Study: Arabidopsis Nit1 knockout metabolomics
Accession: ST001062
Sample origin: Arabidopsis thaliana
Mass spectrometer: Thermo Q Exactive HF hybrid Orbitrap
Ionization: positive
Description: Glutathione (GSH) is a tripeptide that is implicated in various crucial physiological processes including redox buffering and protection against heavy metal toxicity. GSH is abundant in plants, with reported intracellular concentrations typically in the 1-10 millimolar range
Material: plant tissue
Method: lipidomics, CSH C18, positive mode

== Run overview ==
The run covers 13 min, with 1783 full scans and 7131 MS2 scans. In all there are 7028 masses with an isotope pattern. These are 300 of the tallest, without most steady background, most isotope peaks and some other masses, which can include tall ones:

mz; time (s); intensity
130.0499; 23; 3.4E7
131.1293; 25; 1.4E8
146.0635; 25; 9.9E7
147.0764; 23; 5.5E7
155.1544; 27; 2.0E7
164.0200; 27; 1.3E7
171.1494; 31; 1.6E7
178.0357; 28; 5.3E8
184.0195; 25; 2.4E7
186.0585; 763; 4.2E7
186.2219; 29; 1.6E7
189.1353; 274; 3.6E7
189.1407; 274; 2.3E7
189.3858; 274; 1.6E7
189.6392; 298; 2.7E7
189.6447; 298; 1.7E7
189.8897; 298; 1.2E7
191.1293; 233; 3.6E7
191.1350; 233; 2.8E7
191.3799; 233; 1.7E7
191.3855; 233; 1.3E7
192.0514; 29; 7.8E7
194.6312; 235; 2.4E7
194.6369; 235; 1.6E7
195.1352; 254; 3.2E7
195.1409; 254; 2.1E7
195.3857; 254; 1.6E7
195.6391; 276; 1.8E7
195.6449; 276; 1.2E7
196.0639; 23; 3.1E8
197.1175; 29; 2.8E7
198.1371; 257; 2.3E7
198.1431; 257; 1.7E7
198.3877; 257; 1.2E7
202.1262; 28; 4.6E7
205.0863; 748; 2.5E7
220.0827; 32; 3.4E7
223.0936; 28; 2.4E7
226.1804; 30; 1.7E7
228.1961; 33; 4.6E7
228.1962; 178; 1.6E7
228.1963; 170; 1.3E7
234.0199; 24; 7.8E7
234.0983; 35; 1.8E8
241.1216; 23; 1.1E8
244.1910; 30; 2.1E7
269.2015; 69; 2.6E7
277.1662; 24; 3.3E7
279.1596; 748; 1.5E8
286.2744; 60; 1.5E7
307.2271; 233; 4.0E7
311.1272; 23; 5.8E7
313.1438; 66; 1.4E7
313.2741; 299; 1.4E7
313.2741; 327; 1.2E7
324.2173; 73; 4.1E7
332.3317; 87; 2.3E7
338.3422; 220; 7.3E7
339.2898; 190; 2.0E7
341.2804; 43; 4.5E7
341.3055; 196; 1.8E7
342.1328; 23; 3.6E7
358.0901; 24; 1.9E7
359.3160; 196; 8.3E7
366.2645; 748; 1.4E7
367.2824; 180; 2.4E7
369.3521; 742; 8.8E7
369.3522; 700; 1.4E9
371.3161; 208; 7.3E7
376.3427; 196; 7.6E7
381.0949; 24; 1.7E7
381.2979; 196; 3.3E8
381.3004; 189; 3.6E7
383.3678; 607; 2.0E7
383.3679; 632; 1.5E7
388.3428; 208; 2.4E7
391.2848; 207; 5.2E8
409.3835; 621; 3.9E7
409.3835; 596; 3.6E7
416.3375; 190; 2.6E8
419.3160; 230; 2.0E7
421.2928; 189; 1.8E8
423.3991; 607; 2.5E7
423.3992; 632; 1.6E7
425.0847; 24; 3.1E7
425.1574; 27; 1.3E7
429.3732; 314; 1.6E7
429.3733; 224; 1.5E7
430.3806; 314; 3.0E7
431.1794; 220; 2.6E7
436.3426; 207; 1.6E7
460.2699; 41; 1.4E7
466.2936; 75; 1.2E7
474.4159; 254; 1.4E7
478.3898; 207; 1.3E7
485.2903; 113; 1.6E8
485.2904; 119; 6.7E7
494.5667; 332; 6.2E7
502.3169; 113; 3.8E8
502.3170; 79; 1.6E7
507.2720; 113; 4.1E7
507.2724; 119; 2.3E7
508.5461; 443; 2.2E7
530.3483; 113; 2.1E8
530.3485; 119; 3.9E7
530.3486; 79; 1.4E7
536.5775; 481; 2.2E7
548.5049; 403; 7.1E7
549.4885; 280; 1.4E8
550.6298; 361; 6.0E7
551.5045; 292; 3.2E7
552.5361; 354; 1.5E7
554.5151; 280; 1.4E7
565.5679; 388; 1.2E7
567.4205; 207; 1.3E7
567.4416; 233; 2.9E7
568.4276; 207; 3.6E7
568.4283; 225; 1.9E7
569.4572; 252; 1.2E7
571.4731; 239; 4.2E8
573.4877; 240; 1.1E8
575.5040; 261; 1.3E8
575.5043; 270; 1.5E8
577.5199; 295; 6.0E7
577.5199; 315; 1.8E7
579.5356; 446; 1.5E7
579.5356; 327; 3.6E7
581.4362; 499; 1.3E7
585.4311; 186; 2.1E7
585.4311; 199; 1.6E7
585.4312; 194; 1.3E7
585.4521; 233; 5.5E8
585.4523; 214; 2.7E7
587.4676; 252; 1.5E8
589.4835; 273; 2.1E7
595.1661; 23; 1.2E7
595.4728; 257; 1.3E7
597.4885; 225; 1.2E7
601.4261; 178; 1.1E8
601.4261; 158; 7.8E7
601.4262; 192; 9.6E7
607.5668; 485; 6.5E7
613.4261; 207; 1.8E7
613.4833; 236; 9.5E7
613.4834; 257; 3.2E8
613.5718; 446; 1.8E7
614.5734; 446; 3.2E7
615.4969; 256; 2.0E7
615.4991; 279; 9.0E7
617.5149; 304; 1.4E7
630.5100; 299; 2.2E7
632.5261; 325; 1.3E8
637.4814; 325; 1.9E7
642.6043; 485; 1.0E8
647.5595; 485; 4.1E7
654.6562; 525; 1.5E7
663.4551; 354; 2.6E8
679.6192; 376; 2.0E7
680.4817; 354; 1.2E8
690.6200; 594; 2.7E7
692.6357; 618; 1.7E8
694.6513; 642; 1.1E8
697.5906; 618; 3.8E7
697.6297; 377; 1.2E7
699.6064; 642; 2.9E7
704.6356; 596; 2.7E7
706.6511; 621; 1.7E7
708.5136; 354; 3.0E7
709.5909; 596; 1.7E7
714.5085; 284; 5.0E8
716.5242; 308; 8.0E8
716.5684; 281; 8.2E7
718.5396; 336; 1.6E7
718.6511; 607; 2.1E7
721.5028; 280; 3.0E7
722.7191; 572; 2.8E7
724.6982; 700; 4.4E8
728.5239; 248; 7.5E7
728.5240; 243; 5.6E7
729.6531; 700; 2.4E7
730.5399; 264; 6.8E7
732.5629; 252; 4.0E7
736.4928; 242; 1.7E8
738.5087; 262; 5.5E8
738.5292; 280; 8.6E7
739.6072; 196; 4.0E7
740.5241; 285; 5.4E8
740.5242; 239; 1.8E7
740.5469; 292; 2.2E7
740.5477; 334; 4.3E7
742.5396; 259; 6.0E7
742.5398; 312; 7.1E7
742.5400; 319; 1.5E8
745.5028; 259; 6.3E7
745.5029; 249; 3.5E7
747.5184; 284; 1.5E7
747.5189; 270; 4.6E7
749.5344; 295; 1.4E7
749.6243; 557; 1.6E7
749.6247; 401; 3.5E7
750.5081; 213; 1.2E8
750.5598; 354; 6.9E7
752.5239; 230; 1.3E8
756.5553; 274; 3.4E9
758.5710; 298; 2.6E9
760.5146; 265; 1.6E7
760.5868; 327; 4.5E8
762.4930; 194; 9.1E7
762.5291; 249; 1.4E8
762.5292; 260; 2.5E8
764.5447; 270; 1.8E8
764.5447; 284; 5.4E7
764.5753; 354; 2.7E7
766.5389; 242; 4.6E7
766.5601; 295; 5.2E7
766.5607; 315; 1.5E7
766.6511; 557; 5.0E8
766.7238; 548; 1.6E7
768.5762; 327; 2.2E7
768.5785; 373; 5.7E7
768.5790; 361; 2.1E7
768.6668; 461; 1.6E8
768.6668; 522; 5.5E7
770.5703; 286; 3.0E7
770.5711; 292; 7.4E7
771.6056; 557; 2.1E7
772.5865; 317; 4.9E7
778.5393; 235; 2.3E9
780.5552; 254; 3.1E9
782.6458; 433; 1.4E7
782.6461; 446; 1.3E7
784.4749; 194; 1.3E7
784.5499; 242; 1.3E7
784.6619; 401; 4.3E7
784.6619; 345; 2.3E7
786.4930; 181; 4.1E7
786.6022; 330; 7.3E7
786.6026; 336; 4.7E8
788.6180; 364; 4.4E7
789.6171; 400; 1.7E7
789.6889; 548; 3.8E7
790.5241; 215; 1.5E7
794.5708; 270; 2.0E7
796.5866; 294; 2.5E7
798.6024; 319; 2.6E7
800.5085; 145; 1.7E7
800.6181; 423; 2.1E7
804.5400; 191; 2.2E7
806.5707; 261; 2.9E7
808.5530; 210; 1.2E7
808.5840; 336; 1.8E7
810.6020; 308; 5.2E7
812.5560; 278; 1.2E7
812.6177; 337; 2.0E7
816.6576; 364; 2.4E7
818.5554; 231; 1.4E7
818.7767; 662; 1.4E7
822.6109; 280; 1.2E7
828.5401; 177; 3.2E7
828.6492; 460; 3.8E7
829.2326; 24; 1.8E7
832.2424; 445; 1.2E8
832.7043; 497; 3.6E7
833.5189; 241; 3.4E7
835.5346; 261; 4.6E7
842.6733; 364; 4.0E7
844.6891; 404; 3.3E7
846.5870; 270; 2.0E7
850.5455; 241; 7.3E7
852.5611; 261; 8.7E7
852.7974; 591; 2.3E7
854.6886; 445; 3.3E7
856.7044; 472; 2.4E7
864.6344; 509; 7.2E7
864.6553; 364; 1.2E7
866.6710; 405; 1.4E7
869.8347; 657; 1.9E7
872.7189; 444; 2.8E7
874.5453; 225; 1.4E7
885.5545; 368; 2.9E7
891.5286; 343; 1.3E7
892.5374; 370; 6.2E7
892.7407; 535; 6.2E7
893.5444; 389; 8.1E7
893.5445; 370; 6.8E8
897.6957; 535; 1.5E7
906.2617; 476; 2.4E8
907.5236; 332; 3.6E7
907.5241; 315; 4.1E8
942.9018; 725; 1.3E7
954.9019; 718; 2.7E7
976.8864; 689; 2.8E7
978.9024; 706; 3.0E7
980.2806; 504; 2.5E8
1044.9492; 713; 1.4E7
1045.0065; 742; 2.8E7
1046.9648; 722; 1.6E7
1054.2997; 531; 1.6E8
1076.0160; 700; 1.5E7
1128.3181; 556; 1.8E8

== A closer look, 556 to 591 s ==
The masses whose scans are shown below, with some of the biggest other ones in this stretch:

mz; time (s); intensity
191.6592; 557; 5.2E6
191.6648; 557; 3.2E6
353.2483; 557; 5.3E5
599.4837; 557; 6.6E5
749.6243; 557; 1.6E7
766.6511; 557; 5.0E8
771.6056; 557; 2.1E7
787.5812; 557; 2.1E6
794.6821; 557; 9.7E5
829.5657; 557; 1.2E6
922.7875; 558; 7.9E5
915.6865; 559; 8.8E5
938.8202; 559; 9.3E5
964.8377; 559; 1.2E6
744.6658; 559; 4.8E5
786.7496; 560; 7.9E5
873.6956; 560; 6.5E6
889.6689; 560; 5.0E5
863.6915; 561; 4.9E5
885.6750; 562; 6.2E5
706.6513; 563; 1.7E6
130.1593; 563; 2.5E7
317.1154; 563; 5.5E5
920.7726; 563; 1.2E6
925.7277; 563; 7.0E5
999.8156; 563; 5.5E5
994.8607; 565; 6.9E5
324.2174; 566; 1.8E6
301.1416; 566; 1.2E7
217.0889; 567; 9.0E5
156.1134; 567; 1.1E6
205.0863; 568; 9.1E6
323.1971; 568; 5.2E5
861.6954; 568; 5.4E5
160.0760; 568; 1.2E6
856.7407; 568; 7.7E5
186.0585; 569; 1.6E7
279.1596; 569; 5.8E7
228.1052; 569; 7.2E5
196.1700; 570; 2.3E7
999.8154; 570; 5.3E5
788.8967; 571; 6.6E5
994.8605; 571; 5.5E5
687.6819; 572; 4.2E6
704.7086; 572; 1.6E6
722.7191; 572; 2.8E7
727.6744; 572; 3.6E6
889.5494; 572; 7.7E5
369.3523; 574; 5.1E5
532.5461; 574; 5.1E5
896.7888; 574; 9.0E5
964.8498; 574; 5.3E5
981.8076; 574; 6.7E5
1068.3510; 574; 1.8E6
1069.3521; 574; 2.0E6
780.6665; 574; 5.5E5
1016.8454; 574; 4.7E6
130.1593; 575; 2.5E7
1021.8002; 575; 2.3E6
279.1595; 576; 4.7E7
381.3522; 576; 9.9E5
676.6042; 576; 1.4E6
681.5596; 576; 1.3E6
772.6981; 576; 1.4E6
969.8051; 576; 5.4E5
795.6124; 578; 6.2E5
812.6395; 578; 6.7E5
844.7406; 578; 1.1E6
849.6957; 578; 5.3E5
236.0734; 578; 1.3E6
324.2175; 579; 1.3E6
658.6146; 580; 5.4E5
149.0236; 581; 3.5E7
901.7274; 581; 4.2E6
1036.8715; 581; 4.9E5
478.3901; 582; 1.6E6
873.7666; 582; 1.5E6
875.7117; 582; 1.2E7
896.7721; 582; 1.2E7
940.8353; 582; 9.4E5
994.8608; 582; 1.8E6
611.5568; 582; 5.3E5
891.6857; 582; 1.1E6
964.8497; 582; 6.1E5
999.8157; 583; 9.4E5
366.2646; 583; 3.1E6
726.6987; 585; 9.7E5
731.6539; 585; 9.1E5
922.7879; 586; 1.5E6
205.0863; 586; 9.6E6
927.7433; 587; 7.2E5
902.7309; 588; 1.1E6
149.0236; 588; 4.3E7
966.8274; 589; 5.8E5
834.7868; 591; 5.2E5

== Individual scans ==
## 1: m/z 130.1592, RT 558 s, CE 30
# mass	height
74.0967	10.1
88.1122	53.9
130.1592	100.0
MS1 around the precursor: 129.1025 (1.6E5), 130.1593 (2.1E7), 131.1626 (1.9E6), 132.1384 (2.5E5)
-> Composition C8H20N+; not identified further. (p = 1.00).
Peak formulas, by exact mass:
  74.0967 C4H12N+ (C4H8 lost)
  88.1122 C5H14N+ (C3H6 lost)
  130.1592 C8H20N+ (precursor)

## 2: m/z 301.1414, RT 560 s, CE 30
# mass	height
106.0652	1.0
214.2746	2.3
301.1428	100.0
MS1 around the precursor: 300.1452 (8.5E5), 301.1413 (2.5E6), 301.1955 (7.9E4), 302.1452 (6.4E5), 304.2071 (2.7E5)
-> Tentative composition C16H22NaO4+. A better scan would help confirm this.

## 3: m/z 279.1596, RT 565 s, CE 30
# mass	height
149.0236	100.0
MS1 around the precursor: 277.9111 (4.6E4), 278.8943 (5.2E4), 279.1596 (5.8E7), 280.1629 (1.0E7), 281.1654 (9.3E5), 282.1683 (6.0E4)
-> Tentatively Dibutyl phthalate, CCCCOC(=O)c1ccccc1C(=O)OCCCC or a related isomer (C16H22O4, [M+H]+). (p = 0.61).
Peak formulas, by exact mass:
  149.0236 C8H5O3+
Structure candidates for C16H22O4 [M+H]+, most likely first:
  Dibutyl phthalate, CCCCOC(=O)c1ccccc1C(=O)OCCCC: 0.48
  Diisobutyl phthalate, CC(C)COC(=O)c1ccccc1C(=O)OCC(C)C: 0.07
  Octyl hydrogen phthalate, CCCCCCCCOC(=O)c1ccccc1C(=O)O: 0.05
  not listed: 0.40

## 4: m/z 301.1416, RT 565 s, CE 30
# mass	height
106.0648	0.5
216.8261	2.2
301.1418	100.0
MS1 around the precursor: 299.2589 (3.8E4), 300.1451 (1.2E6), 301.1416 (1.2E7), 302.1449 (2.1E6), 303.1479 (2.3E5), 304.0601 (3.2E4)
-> Tentative composition C16H22NaO4+. A better scan would help confirm this.

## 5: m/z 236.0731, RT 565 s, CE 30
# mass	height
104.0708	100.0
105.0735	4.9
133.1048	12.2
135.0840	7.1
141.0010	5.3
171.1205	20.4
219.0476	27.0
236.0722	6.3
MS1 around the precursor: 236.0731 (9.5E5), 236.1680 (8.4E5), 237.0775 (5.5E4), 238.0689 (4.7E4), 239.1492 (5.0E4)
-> Neutral losses: NH3 to 219.0476. Low-mass fragments fit 104.0708 C4H10NO2+.

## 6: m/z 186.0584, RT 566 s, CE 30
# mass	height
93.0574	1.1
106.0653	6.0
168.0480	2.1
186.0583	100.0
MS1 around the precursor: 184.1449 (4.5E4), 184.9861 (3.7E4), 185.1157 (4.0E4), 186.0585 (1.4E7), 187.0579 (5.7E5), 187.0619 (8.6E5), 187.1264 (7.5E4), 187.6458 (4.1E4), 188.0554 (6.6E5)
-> Tentative composition C8H12NO2S+. This spectrum alone may not be enough to confirm it. (p = 0.81).
Peak formulas, by exact mass:
  93.0574 C6H7N+•
  106.0653 C7H8N+ (CH4O2S lost)
  168.0480 C8H10NOS+ (H2O lost)
  186.0583 C8H12NO2S+ (precursor)

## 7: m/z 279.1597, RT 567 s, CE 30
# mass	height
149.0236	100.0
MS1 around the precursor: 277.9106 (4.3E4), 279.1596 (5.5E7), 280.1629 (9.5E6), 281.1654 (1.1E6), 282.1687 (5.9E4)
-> Tentatively Dibutyl phthalate, CCCCOC(=O)c1ccccc1C(=O)OCCCC or a related isomer (C16H22O4, [M+H]+). (p = 0.61).
Peak formulas, by exact mass:
  149.0236 C8H5O3+
Structure candidates for C16H22O4 [M+H]+, most likely first:
  Dibutyl phthalate, CCCCOC(=O)c1ccccc1C(=O)OCCCC: 0.47
  Diisobutyl phthalate, CC(C)COC(=O)c1ccccc1C(=O)OCC(C)C: 0.06
  Octyl hydrogen phthalate, CCCCCCCCOC(=O)c1ccccc1C(=O)O: 0.05
  not listed: 0.42

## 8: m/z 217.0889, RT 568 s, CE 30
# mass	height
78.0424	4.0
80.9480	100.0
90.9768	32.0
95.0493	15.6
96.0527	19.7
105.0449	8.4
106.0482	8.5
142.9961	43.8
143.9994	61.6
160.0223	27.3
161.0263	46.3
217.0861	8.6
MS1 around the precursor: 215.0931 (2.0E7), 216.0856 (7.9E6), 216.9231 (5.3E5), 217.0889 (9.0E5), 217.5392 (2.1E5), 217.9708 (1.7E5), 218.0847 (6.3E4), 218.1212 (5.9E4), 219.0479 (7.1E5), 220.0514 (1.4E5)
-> Neutral losses: C4H8 to 161.0263. Low-mass fragments fit 95.0493 C6H7O+.

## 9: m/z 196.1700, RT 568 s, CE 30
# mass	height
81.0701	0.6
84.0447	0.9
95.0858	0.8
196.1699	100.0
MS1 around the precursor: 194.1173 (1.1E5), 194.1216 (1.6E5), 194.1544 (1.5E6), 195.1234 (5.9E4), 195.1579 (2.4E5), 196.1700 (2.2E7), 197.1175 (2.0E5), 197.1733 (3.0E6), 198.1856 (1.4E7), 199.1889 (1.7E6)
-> Composition C12H22NO+; not identified further. (p = 1.00).
Peak formulas, by exact mass:
  81.0701 C6H9+
  84.0447 C4H6NO+
  95.0858 C7H11+
  196.1699 C12H22NO+ (precursor)

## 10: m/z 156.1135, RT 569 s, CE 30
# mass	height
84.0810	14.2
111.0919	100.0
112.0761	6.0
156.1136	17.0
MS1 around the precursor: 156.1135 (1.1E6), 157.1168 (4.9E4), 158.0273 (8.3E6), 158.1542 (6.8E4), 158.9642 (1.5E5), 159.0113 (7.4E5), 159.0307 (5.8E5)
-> Likely formula C7H13N3O ([M+H]+, ion C7H14N3O+). (p = 0.71). Likely class: Carboxylic acids and derivatives.
Peak formulas, by exact mass:
  84.0810 C5H10N+ (C2H4N2O lost)
  111.0919 C6H11N2+ (CH3NO lost)
  112.0761 C6H10NO+ (CH4N2 lost)
  156.1136 C7H14N3O+ (precursor)

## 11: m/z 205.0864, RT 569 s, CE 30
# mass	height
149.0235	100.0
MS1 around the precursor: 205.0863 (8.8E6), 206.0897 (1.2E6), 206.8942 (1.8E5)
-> Composition C12H13O3+; not identified further. Possibly formed in the source. (p = 0.96).
Peak formulas, by exact mass:
  149.0235 C8H5O3+ (C4H8 lost)

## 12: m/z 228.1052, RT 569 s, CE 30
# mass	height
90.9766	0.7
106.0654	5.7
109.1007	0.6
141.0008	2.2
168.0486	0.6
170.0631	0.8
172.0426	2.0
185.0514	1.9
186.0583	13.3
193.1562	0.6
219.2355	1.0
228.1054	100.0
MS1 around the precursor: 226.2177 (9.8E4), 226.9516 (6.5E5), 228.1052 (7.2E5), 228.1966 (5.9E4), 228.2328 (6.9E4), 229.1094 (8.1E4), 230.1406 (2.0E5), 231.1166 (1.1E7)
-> Tentative formulas, best first: C11H18NO2S+ 0.35. Neutral losses: C3H6 to 186.0583, C4H8 to 172.0426. Low-mass fragments fit 106.0654 C7H8N+.

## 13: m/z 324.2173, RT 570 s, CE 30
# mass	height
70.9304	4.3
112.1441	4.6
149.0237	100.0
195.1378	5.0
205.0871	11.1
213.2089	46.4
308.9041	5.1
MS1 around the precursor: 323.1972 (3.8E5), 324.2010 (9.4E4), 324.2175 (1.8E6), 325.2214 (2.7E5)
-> Composition C18H30NO4+; not identified further. (p = 0.96). Likely class: Benzene and substituted derivatives.
Peak formulas, by exact mass:
  149.0237 C8H5O3+
  195.1378 C12H19O2+

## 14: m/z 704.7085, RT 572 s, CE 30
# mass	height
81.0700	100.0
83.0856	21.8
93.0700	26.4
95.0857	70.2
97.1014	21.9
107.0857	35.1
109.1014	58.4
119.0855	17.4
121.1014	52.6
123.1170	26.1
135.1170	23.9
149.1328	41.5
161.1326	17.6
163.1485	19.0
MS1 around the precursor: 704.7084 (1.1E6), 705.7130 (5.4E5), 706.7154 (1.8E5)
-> Tentative formulas, best first: C50H90N+ 0.90. If right, neutral C50H86, [M+NH4]+. Under C50H90N+: fragments: 163.1485 C12H19+, 161.1326 C12H17+, 149.1328 C11H17+, 135.1170 C10H15+, 123.1170 C9H15+, 121.1014 C9H13+, 119.0855 C9H11+, 109.1014 C8H13+, 107.0857 C8H11+, 97.1014 C7H13+, 95.0857 C7H11+, 93.0700 C7H9+, 83.0856 C6H11+, 81.0700 C6H9+.

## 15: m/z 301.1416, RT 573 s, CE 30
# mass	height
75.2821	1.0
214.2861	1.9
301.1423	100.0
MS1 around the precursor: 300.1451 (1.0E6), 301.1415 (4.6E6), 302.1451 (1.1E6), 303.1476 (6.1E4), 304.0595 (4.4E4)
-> Composition C16H22NaO4+; not identified further. A better scan would help confirm this.

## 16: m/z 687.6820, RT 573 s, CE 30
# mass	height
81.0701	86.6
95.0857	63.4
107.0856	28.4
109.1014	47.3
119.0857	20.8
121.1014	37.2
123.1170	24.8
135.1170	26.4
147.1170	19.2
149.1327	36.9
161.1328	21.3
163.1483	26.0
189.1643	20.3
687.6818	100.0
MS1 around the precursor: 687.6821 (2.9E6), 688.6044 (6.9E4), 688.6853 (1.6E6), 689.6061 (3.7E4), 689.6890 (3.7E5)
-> Tentative formulas, best first: C50H87+ 0.87. If right, neutral C50H86, [M+H]+. Under C50H87+: peaks explained: 189.1643 C14H21+, 163.1483 C12H19+, 161.1328 C12H17+, 149.1327 C11H17+, 147.1170 C11H15+, 135.1170 C10H15+, 123.1170 C9H15+, 121.1014 C9H13+, 119.0857 C9H11+, 109.1014 C8H13+, 107.0856 C8H11+, 95.0857 C7H11+, 81.0701 C6H9+.

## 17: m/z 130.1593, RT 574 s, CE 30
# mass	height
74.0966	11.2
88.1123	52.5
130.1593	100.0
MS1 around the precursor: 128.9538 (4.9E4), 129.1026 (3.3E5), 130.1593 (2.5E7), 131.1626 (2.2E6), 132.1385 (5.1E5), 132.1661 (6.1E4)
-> Composition C8H20N+; not identified further. (p = 1.00).
Peak formulas, by exact mass:
  74.0966 C4H12N+ (C4H8 lost)
  88.1123 C5H14N+ (C3H6 lost)
  130.1593 C8H20N+ (precursor)

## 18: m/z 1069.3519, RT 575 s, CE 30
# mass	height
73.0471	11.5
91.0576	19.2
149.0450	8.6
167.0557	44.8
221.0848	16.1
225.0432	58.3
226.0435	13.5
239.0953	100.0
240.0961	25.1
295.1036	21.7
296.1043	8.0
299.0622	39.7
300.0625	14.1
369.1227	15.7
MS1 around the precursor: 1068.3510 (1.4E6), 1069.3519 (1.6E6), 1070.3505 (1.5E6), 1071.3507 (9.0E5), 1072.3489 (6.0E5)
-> Likely siloxane background ion. (p = 0.95)

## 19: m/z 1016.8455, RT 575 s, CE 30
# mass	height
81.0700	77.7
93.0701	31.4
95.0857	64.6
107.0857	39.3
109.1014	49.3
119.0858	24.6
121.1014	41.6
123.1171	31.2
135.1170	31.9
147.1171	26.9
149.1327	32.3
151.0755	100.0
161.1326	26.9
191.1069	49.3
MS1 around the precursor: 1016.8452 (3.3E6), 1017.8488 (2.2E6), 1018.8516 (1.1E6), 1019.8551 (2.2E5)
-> Low-mass fragments fit 161.1326 C12H17+, 151.0755 C9H11O2+, 149.1327 C11H17+, 147.1171 C11H15+, 135.1170 C10H15+, 123.1171 C9H15+, 121.1014 C9H13+, 119.0858 C9H11+, 109.1014 C8H13+, 107.0857 C8H11+, 95.0857 C7H11+, 93.0701 C7H9+, 81.0700 C6H9+.

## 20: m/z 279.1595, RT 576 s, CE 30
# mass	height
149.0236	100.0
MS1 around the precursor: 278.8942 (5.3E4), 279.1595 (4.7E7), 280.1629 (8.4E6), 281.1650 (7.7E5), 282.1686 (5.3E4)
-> Tentatively Dibutyl phthalate, CCCCOC(=O)c1ccccc1C(=O)OCCCC or a related isomer (C16H22O4, [M+H]+). (p = 0.61).
Peak formulas, by exact mass:
  149.0236 C8H5O3+
Structure candidates for C16H22O4 [M+H]+, most likely first:
  Dibutyl phthalate, CCCCOC(=O)c1ccccc1C(=O)OCCCC: 0.47
  Diisobutyl phthalate, CC(C)COC(=O)c1ccccc1C(=O)OCC(C)C: 0.07
  Octyl hydrogen phthalate, CCCCCCCCOC(=O)c1ccccc1C(=O)O: 0.05
  MEHP, CCCCC(CC)COC(=O)c1ccccc1C(=O)O: 0.04
  not listed: 0.37

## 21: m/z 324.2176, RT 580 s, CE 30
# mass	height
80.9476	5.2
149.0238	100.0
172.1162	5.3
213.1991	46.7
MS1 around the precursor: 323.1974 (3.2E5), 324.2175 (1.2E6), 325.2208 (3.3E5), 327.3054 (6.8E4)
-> Composition C18H30NO4+; not identified further. (p = 0.92). Likely class: Benzene and substituted derivatives.
Peak formulas, by exact mass:
  149.0238 C8H5O3+
Structure candidates for C18H26O4 [M+NH4]+, most likely first:
  Dipentyl phthalate, CCCCCOC(=O)c1ccccc1C(=O)OCCCCC: 0.10
  not listed: 0.90

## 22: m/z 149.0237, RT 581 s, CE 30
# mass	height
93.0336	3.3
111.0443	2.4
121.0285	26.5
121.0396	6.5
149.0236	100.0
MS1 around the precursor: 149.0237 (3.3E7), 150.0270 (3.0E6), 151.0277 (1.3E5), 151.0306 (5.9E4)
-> Composition C8H5O3+; not identified further. (p = 1.00).
Peak formulas, by exact mass:
  93.0336 C6H5O+ (C2O2 lost)
  121.0285 C7H5O2+ (CO lost)
  149.0236 C8H5O3+ (precursor)

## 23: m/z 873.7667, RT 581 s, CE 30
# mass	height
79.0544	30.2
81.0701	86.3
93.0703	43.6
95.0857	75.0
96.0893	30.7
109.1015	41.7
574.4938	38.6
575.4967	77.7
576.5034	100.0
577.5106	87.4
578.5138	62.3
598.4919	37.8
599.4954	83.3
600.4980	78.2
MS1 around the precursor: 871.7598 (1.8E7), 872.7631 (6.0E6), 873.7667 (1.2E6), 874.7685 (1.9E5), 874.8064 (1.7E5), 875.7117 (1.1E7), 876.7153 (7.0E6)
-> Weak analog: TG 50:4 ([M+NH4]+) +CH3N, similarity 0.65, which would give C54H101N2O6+. Low-mass fragments fit 109.1015 C8H13+, 95.0857 C7H11+, 93.0703 C7H9+, 81.0701 C6H9+, 79.0544 C6H7+.

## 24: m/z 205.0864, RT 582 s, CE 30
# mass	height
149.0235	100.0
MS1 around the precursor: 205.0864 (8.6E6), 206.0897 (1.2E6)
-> Composition C12H13O3+; not identified further. (p = 0.97).
Peak formulas, by exact mass:
  149.0235 C8H5O3+ (C4H8 lost)

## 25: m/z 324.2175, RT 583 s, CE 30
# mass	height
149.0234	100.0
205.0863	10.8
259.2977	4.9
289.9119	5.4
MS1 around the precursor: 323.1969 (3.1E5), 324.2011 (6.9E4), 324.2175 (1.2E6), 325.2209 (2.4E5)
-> Composition C18H30NO4+; not identified further. (p = 0.96).
Peak formulas, by exact mass:
  149.0234 C8H5O3+

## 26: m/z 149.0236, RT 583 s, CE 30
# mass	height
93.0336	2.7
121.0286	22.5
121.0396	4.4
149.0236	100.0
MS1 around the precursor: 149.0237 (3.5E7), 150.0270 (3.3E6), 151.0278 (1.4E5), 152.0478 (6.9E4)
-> Composition C8H5O3+; not identified further. (p = 1.00).
Peak formulas, by exact mass:
  93.0336 C6H5O+ (C2O2 lost)
  121.0286 C7H5O2+ (CO lost)
  149.0236 C8H5O3+ (precursor)

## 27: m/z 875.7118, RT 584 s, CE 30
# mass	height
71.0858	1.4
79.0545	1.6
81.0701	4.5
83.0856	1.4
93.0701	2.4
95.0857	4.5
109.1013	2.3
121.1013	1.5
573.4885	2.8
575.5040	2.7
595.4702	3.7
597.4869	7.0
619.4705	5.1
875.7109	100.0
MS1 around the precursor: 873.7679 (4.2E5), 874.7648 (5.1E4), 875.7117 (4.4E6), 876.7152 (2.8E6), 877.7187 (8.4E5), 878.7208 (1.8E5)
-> Likely formula C55H96O6 ([M+Na]+, ion C55H96NaO6+). (p = 0.98). Likely class: Glycerolipids.
Peak formulas, by exact mass:
  71.0858 C5H11+
  79.0545 C6H7+
  81.0701 C6H9+
  83.0856 C6H11+
  93.0701 C7H9+
  95.0857 C7H11+
  109.1013 C8H13+
  121.1013 C9H13+
  573.4885 C37H65O4+
  575.5040 C37H67O4+
  595.4702 C37H64NaO4+
  597.4869 C37H66NaO4+
  619.4705 C39H64NaO4+
  875.7109 C55H96NaO6+ (precursor)

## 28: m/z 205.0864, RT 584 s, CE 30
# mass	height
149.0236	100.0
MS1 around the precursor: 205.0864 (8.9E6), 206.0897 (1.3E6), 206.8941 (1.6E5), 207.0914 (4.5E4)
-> Composition C12H13O3+; not identified further. Possibly formed in the source. (p = 0.96).
Peak formulas, by exact mass:
  149.0236 C8H5O3+ (C4H8 lost)

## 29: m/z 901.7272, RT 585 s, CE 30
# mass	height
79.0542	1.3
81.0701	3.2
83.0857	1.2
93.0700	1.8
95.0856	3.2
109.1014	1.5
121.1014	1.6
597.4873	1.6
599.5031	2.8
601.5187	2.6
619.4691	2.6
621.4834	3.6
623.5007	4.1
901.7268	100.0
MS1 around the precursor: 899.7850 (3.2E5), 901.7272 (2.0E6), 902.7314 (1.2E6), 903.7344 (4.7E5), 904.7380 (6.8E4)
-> Tentative composition C57H98NaO6+.
Peak formulas, by exact mass:
  79.0542 C6H7+
  81.0701 C6H9+
  83.0857 C6H11+
  93.0700 C7H9+
  95.0856 C7H11+
  109.1014 C8H13+
  121.1014 C9H13+
  619.4691 C39H64NaO4+
  623.5007 C39H68NaO4+
  901.7268 C57H98NaO6+ (precursor)

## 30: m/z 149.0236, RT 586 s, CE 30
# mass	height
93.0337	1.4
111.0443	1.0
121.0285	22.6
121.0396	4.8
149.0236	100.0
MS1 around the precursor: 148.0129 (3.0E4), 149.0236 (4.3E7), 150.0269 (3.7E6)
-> Composition C8H5O3+; not identified further. (p = 1.00).
Peak formulas, by exact mass:
  93.0337 C6H5O+ (C2O2 lost)
  121.0285 C7H5O2+ (CO lost)
  149.0236 C8H5O3+ (precursor)

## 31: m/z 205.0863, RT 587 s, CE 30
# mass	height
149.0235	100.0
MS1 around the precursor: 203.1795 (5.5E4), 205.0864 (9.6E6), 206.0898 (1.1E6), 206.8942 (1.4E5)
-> Composition C12H13O3+; not identified further. Possibly formed in the source. (p = 0.97).
Peak formulas, by exact mass:
  149.0235 C8H5O3+ (C4H8 lost)

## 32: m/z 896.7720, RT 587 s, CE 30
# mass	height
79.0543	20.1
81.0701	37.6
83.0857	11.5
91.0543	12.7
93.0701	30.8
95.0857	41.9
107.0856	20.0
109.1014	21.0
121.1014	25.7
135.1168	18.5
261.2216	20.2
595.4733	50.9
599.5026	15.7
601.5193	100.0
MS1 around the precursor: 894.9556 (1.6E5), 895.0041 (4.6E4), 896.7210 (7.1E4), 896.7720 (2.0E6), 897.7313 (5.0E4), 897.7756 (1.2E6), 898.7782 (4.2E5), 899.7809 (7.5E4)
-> triacylglycerol; TG 54:6; C57H98O6; [M+NH4]+.
Peak formulas, by exact mass:
  79.0543 C6H7+
  81.0701 C6H9+
  83.0857 C6H11+
  91.0543 C7H7+
  93.0701 C7H9+
  95.0857 C7H11+
  107.0856 C8H11+
  109.1014 C8H13+
  121.1014 C9H13+
  135.1168 C10H15+
  261.2216 C18H29O+
  595.4733 C39H63O4+
  599.5026 C39H67O4+
  601.5193 C39H69O4+

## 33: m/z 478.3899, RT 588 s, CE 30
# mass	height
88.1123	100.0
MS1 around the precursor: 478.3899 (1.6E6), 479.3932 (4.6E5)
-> Composition C29H52NO4+; not identified further. (p = 0.93).
Peak formulas, by exact mass:
  88.1123 C5H14N+

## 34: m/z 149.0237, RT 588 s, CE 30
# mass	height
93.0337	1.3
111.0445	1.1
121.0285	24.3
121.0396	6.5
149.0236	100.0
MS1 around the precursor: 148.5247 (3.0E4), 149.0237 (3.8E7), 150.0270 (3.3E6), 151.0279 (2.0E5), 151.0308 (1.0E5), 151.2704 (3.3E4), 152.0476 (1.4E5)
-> Composition C8H5O3+; not identified further. (p = 1.00).
Peak formulas, by exact mass:
  93.0337 C6H5O+ (C2O2 lost)
  121.0285 C7H5O2+ (CO lost)
  149.0236 C8H5O3+ (precursor)

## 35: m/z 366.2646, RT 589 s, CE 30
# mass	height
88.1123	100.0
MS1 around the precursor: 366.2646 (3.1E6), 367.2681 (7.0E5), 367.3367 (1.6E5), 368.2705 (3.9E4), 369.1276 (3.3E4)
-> Tentative composition C21H36NO4+. (p = 0.88).
Peak formulas, by exact mass:
  88.1123 C5H14N+

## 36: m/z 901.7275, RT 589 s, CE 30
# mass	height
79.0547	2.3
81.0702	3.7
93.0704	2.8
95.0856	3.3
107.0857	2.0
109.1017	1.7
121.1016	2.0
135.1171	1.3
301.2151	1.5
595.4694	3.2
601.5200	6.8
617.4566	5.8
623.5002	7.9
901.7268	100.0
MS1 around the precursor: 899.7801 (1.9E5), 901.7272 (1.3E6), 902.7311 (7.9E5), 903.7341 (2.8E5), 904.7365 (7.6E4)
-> Comes out with scan 32, and the two masses fit one molecule, C57H98O6, as [M+NH4]+ there and [M+Na]+ here. That would make the ion C57H98NaO6+.
Peak formulas, by exact mass:
  79.0547 C6H7+
  81.0702 C6H9+
  93.0704 C7H9+
  95.0856 C7H11+
  107.0857 C8H11+
  109.1017 C8H13+
  121.1016 C9H13+
  135.1171 C10H15+
  301.2151 C18H30NaO2+
  595.4694 C37H64NaO4+
  601.5200 C39H69O4+
  617.4566 C39H62NaO4+
  623.5002 C39H68NaO4+
  901.7268 C57H98NaO6+ (precursor)

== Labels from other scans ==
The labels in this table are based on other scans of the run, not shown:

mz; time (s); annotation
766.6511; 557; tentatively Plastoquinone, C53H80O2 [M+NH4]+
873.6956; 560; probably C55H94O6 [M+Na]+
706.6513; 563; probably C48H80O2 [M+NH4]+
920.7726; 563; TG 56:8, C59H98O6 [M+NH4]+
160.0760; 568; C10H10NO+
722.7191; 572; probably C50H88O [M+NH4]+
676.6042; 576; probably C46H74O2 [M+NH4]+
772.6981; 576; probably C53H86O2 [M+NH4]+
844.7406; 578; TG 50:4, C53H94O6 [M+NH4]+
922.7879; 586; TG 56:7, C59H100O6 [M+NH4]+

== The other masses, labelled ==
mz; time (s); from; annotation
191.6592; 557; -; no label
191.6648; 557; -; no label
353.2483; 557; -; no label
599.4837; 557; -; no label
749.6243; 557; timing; probably [M+H]+ of the molecule that gives 766.6511 (tentatively Plastoquinone)
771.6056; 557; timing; probably [M+Na]+ of the molecule that gives 766.6511 (tentatively Plastoquinone)
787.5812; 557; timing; probably [M+K]+ of the molecule that gives 766.6511 (tentatively Plastoquinone)
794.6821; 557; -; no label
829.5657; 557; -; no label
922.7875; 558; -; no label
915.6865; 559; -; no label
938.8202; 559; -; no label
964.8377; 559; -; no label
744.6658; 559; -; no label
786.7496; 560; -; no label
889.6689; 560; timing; probably [M+K]+ of the molecule that gives 873.6956 (C55H94O6)
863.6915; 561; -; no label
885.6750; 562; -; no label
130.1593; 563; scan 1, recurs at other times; C8H20N+ (perhaps background, or a peak's tail)
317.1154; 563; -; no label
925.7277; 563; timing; probably [M+Na]+ of the molecule that gives 920.7726 (TG 56:8)
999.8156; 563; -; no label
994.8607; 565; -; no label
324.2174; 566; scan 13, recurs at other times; C18H30NO4+ (perhaps background, or a peak's tail)
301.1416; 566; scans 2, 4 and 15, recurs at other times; tentatively C16H22NaO4+ (perhaps background, or a peak's tail)
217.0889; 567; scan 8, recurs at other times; no label (perhaps background, or a peak's tail)
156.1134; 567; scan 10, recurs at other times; probably C7H13N3O [M+H]+ (perhaps background, or a peak's tail)
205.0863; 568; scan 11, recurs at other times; C12H13O3+ (perhaps background, or a peak's tail)
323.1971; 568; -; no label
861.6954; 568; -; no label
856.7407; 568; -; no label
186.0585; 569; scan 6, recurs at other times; tentatively C8H12NO2S+ (perhaps background, or a peak's tail)
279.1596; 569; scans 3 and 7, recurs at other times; tentatively Dibutyl phthalate or an isomer, C16H22O4 [M+H]+, usually a lab contaminant (perhaps background, or a peak's tail)
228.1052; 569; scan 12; no label
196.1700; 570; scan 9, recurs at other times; C12H22NO+ (perhaps background, or a peak's tail)
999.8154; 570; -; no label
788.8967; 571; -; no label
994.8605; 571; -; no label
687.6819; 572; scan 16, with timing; probably [M+H-H2O]+ of the molecule that gives 722.7191 (C50H88O)
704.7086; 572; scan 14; no label
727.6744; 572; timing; probably [M+Na]+ of the molecule that gives 722.7191 (C50H88O)
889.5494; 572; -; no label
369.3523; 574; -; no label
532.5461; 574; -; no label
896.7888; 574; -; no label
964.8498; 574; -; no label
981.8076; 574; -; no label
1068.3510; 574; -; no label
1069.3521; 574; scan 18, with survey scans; probably an isotope peak of 1068.3510
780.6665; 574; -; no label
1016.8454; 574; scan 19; no label
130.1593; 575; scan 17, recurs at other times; C8H20N+ (perhaps background, or a peak's tail)
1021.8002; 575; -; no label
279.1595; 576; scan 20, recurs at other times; tentatively Dibutyl phthalate or an isomer, C16H22O4 [M+H]+, usually a lab contaminant (perhaps background, or a peak's tail)
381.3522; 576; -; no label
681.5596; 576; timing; probably [M+Na]+ of the molecule that gives 676.6042 (C46H74O2)
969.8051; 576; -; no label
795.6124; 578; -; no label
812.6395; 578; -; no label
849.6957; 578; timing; probably [M+Na]+ of the molecule that gives 844.7406 (TG 50:4)
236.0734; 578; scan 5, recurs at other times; no label (perhaps background, or a peak's tail)
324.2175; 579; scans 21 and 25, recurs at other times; C18H30NO4+ (perhaps background, or a peak's tail)
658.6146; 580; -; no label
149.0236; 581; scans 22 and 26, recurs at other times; C8H5O3+ (perhaps background, or a peak's tail)
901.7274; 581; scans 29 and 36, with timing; probably [M+Na]+ of the molecule that gives 896.7721 (TG 54:6)
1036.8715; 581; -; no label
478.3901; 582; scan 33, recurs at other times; C29H52NO4+ (perhaps background, or a peak's tail)
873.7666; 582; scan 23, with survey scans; probably an isotope peak of 870.7567
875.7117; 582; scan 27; probably C55H96O6 [M+Na]+
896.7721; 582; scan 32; TG 54:6, C57H98O6 [M+NH4]+
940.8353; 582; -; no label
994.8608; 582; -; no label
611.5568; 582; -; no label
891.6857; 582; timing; probably [M+K]+ of the molecule that gives 875.7117 (C55H96O6)
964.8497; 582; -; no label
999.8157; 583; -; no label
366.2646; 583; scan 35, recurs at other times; tentatively C21H36NO4+ (perhaps background, or a peak's tail)
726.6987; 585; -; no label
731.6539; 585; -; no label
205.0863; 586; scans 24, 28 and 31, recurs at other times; C12H13O3+ (perhaps background, or a peak's tail)
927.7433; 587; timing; probably [M+Na]+ of the molecule that gives 922.7879 (TG 56:7)
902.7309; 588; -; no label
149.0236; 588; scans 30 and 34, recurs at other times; C8H5O3+ (perhaps background, or a peak's tail)
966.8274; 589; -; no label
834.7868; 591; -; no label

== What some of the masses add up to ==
- At 557 s, 4 masses probably come from one molecule, tentatively Plastoquinone (C53H80O2): 766.6511 [M+NH4]+, 749.6243 [M+H]+, 771.6056 [M+Na]+ and 787.5812 [M+K]+.
- At 560 s, 2 masses probably come from one molecule, C55H94O6: 873.6956 [M+Na]+ and 889.6689 [M+K]+.
- At 563 s, 2 masses probably come from one molecule, TG 56:8 (C59H98O6): 920.7726 [M+NH4]+ and 925.7277 [M+Na]+.
- At 572 s, 3 masses probably come from one molecule, C50H88O: 722.7191 [M+NH4]+, 727.6744 [M+Na]+ and 687.6819 [M+H-H2O]+.
- At 576 s, 2 masses probably come from one molecule, C46H74O2: 676.6042 [M+NH4]+ and 681.5596 [M+Na]+.
- At 578 s, 2 masses probably come from one molecule, TG 50:4 (C53H94O6): 844.7406 [M+NH4]+ and 849.6957 [M+Na]+.
- At 582 s, 2 masses probably come from one molecule, TG 54:6 (C57H98O6): 896.7721 [M+NH4]+ and 901.7274 [M+Na]+.
- At 582 s, 2 masses probably come from one molecule, C55H96O6: 875.7117 [M+Na]+ and 891.6857 [M+K]+.
- At 586 s, 2 masses probably come from one molecule, TG 56:7 (C59H100O6): 922.7879 [M+NH4]+ and 927.7433 [M+Na]+.